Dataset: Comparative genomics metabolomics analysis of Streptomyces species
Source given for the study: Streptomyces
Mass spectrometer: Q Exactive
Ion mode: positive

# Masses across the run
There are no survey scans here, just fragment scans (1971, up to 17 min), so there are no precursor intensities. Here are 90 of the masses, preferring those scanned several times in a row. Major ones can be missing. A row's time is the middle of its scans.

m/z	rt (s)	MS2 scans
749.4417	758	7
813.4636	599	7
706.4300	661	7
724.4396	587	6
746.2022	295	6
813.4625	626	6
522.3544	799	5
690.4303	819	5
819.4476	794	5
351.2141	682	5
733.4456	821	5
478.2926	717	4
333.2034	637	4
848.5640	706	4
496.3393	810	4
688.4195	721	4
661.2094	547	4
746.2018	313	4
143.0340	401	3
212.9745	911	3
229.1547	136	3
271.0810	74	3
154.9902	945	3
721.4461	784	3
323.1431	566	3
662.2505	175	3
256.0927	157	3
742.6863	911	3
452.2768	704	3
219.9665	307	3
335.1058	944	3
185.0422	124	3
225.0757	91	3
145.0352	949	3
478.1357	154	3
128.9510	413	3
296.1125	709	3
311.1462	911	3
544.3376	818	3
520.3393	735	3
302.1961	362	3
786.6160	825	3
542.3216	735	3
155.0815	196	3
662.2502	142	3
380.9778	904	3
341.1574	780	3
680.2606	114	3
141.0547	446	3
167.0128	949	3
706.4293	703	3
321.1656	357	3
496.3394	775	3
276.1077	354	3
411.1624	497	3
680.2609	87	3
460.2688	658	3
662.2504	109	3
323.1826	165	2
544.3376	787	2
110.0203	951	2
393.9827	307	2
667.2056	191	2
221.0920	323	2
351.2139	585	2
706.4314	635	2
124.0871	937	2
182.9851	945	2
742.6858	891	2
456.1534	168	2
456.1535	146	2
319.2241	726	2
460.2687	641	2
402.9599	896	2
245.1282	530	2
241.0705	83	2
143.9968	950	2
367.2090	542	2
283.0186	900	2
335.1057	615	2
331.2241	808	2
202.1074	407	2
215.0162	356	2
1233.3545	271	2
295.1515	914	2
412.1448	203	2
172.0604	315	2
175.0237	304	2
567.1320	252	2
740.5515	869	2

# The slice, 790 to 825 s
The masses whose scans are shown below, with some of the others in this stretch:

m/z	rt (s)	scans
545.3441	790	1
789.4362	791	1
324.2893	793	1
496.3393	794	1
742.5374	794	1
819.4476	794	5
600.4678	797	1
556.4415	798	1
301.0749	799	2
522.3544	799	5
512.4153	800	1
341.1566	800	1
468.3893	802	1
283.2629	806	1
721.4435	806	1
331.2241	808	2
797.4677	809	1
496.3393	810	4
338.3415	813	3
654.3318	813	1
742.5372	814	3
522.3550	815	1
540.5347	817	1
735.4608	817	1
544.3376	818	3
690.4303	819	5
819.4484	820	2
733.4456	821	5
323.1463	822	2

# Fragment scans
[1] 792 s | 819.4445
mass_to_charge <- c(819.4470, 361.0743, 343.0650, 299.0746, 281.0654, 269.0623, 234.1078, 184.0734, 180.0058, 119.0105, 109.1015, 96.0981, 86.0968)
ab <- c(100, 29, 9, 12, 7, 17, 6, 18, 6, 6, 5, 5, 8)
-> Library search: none. No confident formula. Low-mass fragments fit 109.1015 C8H13+, 86.0968 C5H12N+.

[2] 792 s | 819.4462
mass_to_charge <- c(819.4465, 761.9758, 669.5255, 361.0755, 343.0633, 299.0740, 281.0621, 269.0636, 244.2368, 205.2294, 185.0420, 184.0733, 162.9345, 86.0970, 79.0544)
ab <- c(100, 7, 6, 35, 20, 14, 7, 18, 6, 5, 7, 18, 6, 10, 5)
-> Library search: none. No confident formula. Low-mass fragments fit 86.0970 C5H12N+, 79.0544 C6H7+.

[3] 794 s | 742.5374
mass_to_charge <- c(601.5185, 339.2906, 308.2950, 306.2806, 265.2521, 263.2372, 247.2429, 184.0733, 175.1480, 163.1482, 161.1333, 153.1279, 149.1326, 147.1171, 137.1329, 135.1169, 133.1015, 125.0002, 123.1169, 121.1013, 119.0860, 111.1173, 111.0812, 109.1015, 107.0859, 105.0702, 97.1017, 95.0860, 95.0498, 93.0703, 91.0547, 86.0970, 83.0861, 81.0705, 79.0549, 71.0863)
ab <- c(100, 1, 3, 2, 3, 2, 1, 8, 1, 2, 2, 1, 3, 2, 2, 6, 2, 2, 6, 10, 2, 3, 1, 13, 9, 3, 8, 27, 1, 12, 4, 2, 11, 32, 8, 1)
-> The ion is C41H77NO8P+. Class: Glycerophospholipids.
Peaks: m/z 184.0733 C5H15NO4P+; m/z 135.1169 C10H15+; m/z 123.1169 C9H15+; m/z 121.1013 C9H13+; m/z 109.1015 C8H13+; m/z 107.0859 C8H11+; m/z 97.1017 C7H13+; m/z 95.0860 C7H11+; m/z 93.0703 C7H9+; m/z 91.0547 C7H7+; m/z 83.0861 C6H11+; m/z 81.0705 C6H9+; m/z 79.0549 C6H7+

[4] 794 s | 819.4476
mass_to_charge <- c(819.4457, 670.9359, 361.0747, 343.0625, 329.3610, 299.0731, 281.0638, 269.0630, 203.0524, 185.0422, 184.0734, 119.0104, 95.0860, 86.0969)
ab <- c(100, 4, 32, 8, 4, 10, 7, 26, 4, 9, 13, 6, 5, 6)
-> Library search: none. No confident formula. Low-mass fragments fit 95.0860 C7H11+, 86.0969 C5H12N+.

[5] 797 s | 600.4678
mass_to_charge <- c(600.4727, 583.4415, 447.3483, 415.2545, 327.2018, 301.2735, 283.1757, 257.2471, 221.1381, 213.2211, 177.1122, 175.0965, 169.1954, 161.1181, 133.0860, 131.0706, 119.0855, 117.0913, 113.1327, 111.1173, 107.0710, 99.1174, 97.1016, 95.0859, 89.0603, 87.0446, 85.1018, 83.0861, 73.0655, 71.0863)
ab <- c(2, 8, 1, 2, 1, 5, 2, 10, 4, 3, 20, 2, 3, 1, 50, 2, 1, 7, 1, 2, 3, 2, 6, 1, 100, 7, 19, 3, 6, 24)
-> Polidocanol, C30H62O10, [M+NH4]+, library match (level 2). SMILES CCCCCCCCCCCCOCCOCCOCCOCCOCCOCCOCCOCCOCCO Chain isomers are possible. Class: Organooxygen compounds.
Peaks: m/z 600.4727 precursor; m/z 583.4415 C30H63O10+ (loss of NH3); m/z 415.2545 C18H39O10+ (loss of C12H27N); m/z 327.2018 C14H31O8+; m/z 283.1757 C12H27O7+; m/z 221.1381 C10H21O5+; m/z 213.2211 C14H29O+; m/z 177.1122 C8H17O4+; m/z 175.0965 C8H15O4+; m/z 169.1954 C12H25+; m/z 161.1181 C8H17O3+; m/z 133.0860 C6H13O3+; m/z 131.0706 C6H11O3+; m/z 117.0913 C6H13O2+; m/z 113.1327 C8H17+; m/z 111.1173 C8H15+; m/z 107.0710 C4H11O3+; m/z 99.1174 C7H15+; m/z 97.1016 C7H13+; m/z 89.0603 C4H9O2+; m/z 87.0446 C4H7O2+; m/z 85.1018 C6H13+; m/z 83.0861 C6H11+; m/z 73.0655 C4H9O+; m/z 71.0863 C5H11+

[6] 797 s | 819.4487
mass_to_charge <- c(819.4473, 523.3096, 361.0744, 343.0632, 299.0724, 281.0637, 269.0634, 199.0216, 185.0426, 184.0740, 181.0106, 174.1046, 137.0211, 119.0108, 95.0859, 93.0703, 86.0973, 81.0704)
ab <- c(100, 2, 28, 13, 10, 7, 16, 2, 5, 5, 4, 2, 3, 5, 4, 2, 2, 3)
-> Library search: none. No confident formula. Low-mass fragments fit 95.0859 C7H11+, 93.0703 C7H9+, 81.0704 C6H9+.

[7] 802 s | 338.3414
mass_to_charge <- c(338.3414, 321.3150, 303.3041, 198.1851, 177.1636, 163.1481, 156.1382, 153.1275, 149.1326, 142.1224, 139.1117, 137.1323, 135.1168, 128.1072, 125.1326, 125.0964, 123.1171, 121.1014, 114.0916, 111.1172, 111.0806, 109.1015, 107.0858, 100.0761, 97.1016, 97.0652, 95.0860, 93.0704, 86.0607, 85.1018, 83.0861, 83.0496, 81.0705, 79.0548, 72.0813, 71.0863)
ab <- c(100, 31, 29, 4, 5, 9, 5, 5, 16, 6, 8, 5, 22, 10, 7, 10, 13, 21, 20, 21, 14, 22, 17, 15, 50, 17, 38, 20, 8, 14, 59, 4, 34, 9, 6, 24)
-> C22H44NO+; most likely C22H43NO as [M+H]+. No structure assigned. Class: Fatty Acyls.
Peaks: m/z 338.3414 precursor; m/z 198.1851 C12H24NO+ (loss of C10H20); m/z 177.1636 C13H21+; m/z 163.1481 C12H19+; m/z 156.1382 C9H18NO+ (loss of C13H26); m/z 153.1275 C10H17O+ (loss of C12H27N); m/z 149.1326 C11H17+; m/z 142.1224 C8H16NO+ (loss of C14H28); m/z 139.1117 C9H15O+ (loss of C13H29N); m/z 137.1323 C10H17+; m/z 135.1168 C10H15+; m/z 128.1072 C7H14NO+; m/z 125.1326 C9H17+; m/z 125.0964 C8H13O+; m/z 123.1171 C9H15+; m/z 121.1014 C9H13+; m/z 114.0916 C6H12NO+; m/z 111.1172 C8H15+; m/z 111.0806 C7H11O+; m/z 109.1015 C8H13+; m/z 107.0858 C8H11+; m/z 100.0761 C5H10NO+; m/z 97.1016 C7H13+; m/z 97.0652 C6H9O+; m/z 95.0860 C7H11+; m/z 93.0704 C7H9+; m/z 86.0607 C4H8NO+; m/z 85.1018 C6H13+; m/z 83.0861 C6H11+; m/z 83.0496 C5H7O+; m/z 81.0705 C6H9+; m/z 79.0548 C6H7+; m/z 72.0813 C4H10N+; m/z 71.0863 C5H11+

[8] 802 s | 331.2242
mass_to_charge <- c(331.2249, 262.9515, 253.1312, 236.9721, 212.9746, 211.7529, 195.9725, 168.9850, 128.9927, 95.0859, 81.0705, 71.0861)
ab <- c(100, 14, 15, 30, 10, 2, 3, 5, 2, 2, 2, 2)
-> The ion is C19H32NaO3+. Another ion of the same compound would help confirm this.

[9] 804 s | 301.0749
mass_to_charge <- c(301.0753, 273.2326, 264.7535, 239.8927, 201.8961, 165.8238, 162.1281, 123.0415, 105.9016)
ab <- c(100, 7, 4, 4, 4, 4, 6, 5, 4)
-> Tentative composition C14H13N4O2S+. A better scan would help confirm this.

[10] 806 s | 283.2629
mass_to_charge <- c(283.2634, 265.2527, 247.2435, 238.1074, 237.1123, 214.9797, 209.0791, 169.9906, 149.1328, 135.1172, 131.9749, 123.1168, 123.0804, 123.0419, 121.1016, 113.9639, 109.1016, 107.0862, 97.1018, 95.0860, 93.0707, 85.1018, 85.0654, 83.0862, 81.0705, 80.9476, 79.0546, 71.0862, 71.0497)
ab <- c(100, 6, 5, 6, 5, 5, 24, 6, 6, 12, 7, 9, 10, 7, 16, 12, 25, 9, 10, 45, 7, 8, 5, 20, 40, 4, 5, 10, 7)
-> C18H35O2+; most likely C18H34O2 as [M+H]+. No structure assigned.
Peaks: m/z 283.2634 precursor; m/z 265.2527 C18H33O+ (loss of H2O); m/z 247.2435 C18H31+ (loss of 2 H2O); m/z 149.1328 C11H17+; m/z 135.1172 C10H15+; m/z 123.1168 C9H15+ (loss of C9H20O2); m/z 123.0804 C8H11O+; m/z 121.1016 C9H13+; m/z 109.1016 C8H13+ (loss of C10H22O2); m/z 107.0862 C8H11+; m/z 97.1018 C7H13+ (loss of C11H22O2); m/z 95.0860 C7H11+ (loss of C11H24O2); m/z 93.0707 C7H9+; m/z 85.1018 C6H13+ (loss of C12H22O2); m/z 85.0654 C5H9O+ (loss of C13H26O); m/z 83.0862 C6H11+; m/z 81.0705 C6H9+; m/z 79.0546 C6H7+; m/z 71.0862 C5H11+; m/z 71.0497 C4H7O+

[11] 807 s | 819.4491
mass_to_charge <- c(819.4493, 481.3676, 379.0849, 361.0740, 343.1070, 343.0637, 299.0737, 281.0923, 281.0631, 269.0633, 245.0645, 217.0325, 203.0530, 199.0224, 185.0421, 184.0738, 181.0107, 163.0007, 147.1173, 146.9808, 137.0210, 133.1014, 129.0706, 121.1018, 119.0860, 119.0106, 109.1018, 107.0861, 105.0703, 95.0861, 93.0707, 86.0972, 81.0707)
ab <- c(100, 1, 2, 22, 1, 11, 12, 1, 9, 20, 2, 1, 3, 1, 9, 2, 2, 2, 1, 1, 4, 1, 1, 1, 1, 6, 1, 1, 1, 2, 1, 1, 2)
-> C42H68NaO14+; most likely C42H68O14 as [M+Na]+. No structure assigned. Class: Prenol lipids.
Ranked candidates for C42H68O14 [M+Na]+: Soyasaponin III, CC1(C)CC(O)C2(C)CCC3(C)C(=CCC4C5(C)CCC(OC6OC(C(=O)O)C(O)C(O)C6OC6OC(CO)C(O)C(O)C6O)C(C)(CO)C5CCC43C)C2C1 47%; CC1(C)CCC2(CO)C(O)CC3(C)C(=CCC4C5(C)CCC(OC6OC(C(=O)O)C(O)C(O)C6OC6OC(CO)C(O)C(O)C6O)C(C)(C)C5CCC43C)C2C1 5%; CC1(C)CCC2(C(=O)O)CCC3(C)C(CCC4C5(C)CCCC(C)(OC6OC(C(=O)O)C(O)C(O)C6OC6OC(CO)C(O)C(O)C6O)C5CCC43C)C2(C)C1 4%; not listed 44%
Peaks: m/z 819.4493 precursor; m/z 379.0849 C12H20NaO12+; m/z 343.0637 C12H16NaO10+; m/z 299.0737 C11H16NaO8+; m/z 281.0631 C11H14NaO7+; m/z 269.0633 C10H14NaO7+; m/z 245.0645 C8H14NaO7+; m/z 217.0325 C6H10NaO7+; m/z 203.0530 C6H12NaO6+; m/z 199.0224 C6H8NaO6+; m/z 185.0421 C6H10NaO5+; m/z 181.0107 C6H6NaO5+; m/z 163.0007 C6H4NaO4+; m/z 137.0210 C5H6NaO3+; m/z 133.1014 C10H13+; m/z 121.1018 C9H13+; m/z 119.0106 C5H4NaO2+; m/z 107.0861 C8H11+; m/z 95.0861 C7H11+; m/z 93.0707 C7H9+; m/z 81.0707 C6H9+

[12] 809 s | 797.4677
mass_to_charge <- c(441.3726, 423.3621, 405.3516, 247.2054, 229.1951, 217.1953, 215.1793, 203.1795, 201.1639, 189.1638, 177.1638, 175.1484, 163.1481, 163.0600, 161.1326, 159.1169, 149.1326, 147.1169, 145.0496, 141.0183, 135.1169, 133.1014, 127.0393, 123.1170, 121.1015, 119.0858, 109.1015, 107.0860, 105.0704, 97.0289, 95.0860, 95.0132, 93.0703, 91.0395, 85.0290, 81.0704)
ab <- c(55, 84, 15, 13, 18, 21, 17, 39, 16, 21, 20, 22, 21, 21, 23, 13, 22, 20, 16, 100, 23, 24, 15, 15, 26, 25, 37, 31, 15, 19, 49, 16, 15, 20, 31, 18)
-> Tentatively Soyasaponin III, CC1(C)CC(O)C2(C)CCC3(C)C(=CCC4C5(C)CCC(OC6OC(C(=O)O)C(O)C(O)C6OC6OC(CO)C(O)C(O)C6O)C(C)(CO)C5CCC43C)C2C1 or a related isomer (C42H68O14, [M+H]+).
Ranked candidates for C42H68O14 [M+H]+: Soyasaponin III, CC1(C)CC(O)C2(C)CCC3(C)C(=CCC4C5(C)CCC(OC6OC(C(=O)O)C(O)C(O)C6OC6OC(CO)C(O)C(O)C6O)C(C)(CO)C5CCC43C)C2C1 29%; not listed 71%
Peaks: m/z 423.3621 C30H47O+; m/z 405.3516 C30H45+; m/z 247.2054 C17H27O+; m/z 229.1951 C17H25+; m/z 217.1953 C16H25+; m/z 215.1793 C16H23+; m/z 203.1795 C15H23+; m/z 201.1639 C15H21+; m/z 189.1638 C14H21+; m/z 177.1638 C13H21+; m/z 175.1484 C13H19+; m/z 163.1481 C12H19+; m/z 163.0600 C6H11O5+; m/z 161.1326 C12H17+; m/z 159.1169 C12H15+; m/z 149.1326 C11H17+; m/z 147.1169 C11H15+; m/z 145.0496 C6H9O4+; m/z 141.0183 C6H5O4+; m/z 135.1169 C10H15+; m/z 133.1014 C10H13+; m/z 127.0393 C6H7O3+; m/z 123.1170 C9H15+; m/z 121.1015 C9H13+; m/z 119.0858 C9H11+; m/z 109.1015 C8H13+; m/z 107.0860 C8H11+; m/z 105.0704 C8H9+; m/z 97.0289 C5H5O2+; m/z 95.0860 C7H11+; m/z 95.0132 C5H3O2+; m/z 93.0703 C7H9+; m/z 91.0395 C3H7O3+; m/z 85.0290 C4H5O2+; m/z 81.0704 C6H9+

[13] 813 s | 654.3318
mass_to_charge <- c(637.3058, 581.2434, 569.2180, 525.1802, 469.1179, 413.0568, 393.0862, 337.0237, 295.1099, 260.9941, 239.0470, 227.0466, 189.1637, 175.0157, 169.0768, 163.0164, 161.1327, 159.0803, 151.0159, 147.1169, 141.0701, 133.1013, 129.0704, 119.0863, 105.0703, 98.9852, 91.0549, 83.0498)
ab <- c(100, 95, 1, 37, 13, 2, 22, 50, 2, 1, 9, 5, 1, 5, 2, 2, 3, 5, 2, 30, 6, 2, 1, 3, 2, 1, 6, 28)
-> Tentatively CC(C)(C)c1ccc(OP2(=O)OCC3(CO2)COP(=O)(Oc2ccc(C(C)(C)C)cc2C(C)(C)C)OC3)c(C(C)(C)C)c1 (C33H50O8P2, [M+NH4]+). Class: Organic phosphoric acids and derivatives.
Ranked candidates for C33H50O8P2 [M+NH4]+: CC(C)(C)c1ccc(OP2(=O)OCC3(CO2)COP(=O)(Oc2ccc(C(C)(C)C)cc2C(C)(C)C)OC3)c(C(C)(C)C)c1 66%; not listed 34%
Peaks: m/z 637.3058 C33H51O8P2+ (loss of NH3); m/z 581.2434 C29H43O8P2+ (loss of C4H11N); m/z 525.1802 C25H35O8P2+ (loss of C8H19N); m/z 469.1179 C21H27O8P2+ (loss of C12H27N); m/z 393.0862 C15H23O8P2+; m/z 337.0237 C11H15O8P2+; m/z 239.0470 C11H12O4P+; m/z 227.0466 C10H12O4P+; m/z 175.0157 C6H8O4P+; m/z 159.0803 C11H11O+; m/z 147.1169 C11H15+; m/z 141.0701 C11H9+; m/z 91.0549 C7H7+; m/z 83.0498 C5H7O+

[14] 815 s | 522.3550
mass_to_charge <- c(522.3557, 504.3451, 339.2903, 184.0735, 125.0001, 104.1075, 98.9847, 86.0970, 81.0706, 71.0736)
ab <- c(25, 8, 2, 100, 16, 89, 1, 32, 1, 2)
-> [M+H]+ of LPC 18:1, C26H52NO7P (rule-based lipid annotation).
Peaks: m/z 522.3557 precursor; m/z 504.3451 C26H51NO6P+ (loss of H2O); m/z 184.0735 C5H15NO4P+; m/z 125.0001 C2H6O4P+; m/z 104.1075 C5H14NO+; m/z 86.0970 C5H12N+

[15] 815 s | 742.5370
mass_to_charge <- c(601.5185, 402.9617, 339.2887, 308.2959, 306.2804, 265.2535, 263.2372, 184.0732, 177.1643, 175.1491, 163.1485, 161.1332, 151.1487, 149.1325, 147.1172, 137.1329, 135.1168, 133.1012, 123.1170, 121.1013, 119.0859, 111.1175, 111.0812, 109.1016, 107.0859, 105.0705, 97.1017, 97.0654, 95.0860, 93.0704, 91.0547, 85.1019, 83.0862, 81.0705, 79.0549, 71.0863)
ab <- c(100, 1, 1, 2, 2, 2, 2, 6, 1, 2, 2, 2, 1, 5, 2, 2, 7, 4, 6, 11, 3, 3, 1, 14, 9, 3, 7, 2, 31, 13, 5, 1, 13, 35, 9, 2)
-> The ion is C41H77NO8P+. Class: Glycerophospholipids.
Peaks: m/z 184.0732 C5H15NO4P+; m/z 149.1325 C11H17+; m/z 135.1168 C10H15+; m/z 123.1170 C9H15+; m/z 121.1013 C9H13+; m/z 109.1016 C8H13+; m/z 107.0859 C8H11+; m/z 97.1017 C7H13+; m/z 95.0860 C7H11+; m/z 93.0704 C7H9+; m/z 91.0547 C7H7+; m/z 83.0862 C6H11+; m/z 81.0705 C6H9+; m/z 79.0549 C6H7+

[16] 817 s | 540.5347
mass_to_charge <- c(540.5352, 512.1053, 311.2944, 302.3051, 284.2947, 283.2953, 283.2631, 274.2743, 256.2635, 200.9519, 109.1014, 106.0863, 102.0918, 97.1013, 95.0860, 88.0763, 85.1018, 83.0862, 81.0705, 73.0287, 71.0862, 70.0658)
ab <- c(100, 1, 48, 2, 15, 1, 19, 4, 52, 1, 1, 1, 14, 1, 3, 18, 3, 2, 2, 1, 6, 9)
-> The ion is C34H70NO3+.
Peaks: m/z 540.5352 precursor; m/z 311.2944 C20H39O2+; m/z 284.2947 C18H38NO+; m/z 283.2631 C18H35O2+; m/z 274.2743 C16H36NO2+; m/z 256.2635 C16H34NO+; m/z 102.0918 C5H12NO+; m/z 95.0860 C7H11+; m/z 88.0763 C4H10NO+; m/z 85.1018 C6H13+; m/z 83.0862 C6H11+; m/z 81.0705 C6H9+; m/z 71.0862 C5H11+; m/z 70.0658 C4H8N+

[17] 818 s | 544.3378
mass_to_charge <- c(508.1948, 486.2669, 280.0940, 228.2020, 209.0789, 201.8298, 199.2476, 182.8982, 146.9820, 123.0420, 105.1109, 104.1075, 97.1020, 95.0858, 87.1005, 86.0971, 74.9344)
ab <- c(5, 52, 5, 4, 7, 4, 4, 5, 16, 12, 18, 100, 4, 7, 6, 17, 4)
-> Comes out with scan 14, and together they fit one molecule, C26H52NO7P, as [M+H]+ there and [M+Na]+ here. So this ion is probably C26H52NNaO7P+.
Peaks: m/z 209.0789 C9H14NaO4+; m/z 146.9820 C2H5NaO4P+; m/z 123.0420 C5H8NaO2+; m/z 104.1075 C5H14NO+; m/z 97.1020 C7H13+; m/z 95.0858 C7H11+; m/z 86.0971 C5H12N+

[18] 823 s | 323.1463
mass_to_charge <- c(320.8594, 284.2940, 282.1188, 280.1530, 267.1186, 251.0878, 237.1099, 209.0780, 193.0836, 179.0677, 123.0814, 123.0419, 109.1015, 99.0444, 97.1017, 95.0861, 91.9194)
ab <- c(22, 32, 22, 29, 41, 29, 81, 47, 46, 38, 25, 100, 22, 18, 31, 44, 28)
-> Tentative composition C15H24NaO6+.
Peaks: m/z 237.1099 C11H18NaO4+ (loss of C4H6O2); m/z 193.0836 C9H14NaO3+ (loss of C6H10O3); m/z 179.0677 C8H12NaO3+ (loss of C7H12O3); m/z 123.0814 C8H11O+; m/z 123.0419 C5H8NaO2+; m/z 109.1015 C8H13+; m/z 99.0444 C5H7O2+; m/z 97.1017 C7H13+; m/z 95.0861 C7H11+

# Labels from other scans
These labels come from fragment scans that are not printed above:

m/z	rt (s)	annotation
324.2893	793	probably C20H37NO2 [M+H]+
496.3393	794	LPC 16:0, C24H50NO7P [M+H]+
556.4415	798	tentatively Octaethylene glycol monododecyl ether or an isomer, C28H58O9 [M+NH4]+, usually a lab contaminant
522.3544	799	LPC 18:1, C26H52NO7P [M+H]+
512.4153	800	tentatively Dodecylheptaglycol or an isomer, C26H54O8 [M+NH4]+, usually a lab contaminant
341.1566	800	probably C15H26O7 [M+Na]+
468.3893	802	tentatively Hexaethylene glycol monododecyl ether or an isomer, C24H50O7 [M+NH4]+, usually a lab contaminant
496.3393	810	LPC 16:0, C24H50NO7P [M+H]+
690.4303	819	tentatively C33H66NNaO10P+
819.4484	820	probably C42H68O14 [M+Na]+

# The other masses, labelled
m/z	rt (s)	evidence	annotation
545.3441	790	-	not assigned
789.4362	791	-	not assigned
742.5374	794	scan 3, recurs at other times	C41H77NO8P+ (perhaps background, or a peak's tail)
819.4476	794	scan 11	probably C42H68O14 [M+Na]+
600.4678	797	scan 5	putatively Polidocanol or an isomer, C30H62O10 [M+NH4]+, usually a lab contaminant
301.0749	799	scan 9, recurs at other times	tentatively C14H13N4O2S+ (perhaps background, or a peak's tail)
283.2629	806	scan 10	probably C18H34O2 [M+H]+
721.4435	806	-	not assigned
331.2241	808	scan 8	probably C19H32NaO3+
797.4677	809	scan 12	tentatively Soyasaponin III or an isomer, C42H68O14 [M+H]+
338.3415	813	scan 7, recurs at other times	probably C22H43NO [M+H]+ (perhaps background, or a peak's tail)
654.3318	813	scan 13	tentatively CC(C)(C)c1ccc(OP2(=O)OCC3(CO2)COP(=O)(Oc2ccc(C(C)(C)C)cc2C(C)(C)C)OC3)c(C(C)(C)C)c1, C33H50O8P2 [M+NH4]+, usually a lab contaminant
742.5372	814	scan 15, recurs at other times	C41H77NO8P+ (perhaps background, or a peak's tail)
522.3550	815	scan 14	LPC 18:1, C26H52NO7P [M+H]+
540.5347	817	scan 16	C34H70NO3+
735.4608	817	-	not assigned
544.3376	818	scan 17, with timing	probably [M+Na]+ of the molecule that gives 522.3550 (LPC 18:1)
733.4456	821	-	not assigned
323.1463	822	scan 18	tentatively C15H24NaO6+

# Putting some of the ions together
- At 815 s, 2 masses probably come from one molecule, LPC 18:1 (C26H52NO7P): 522.3550 [M+H]+ and 544.3376 [M+Na]+.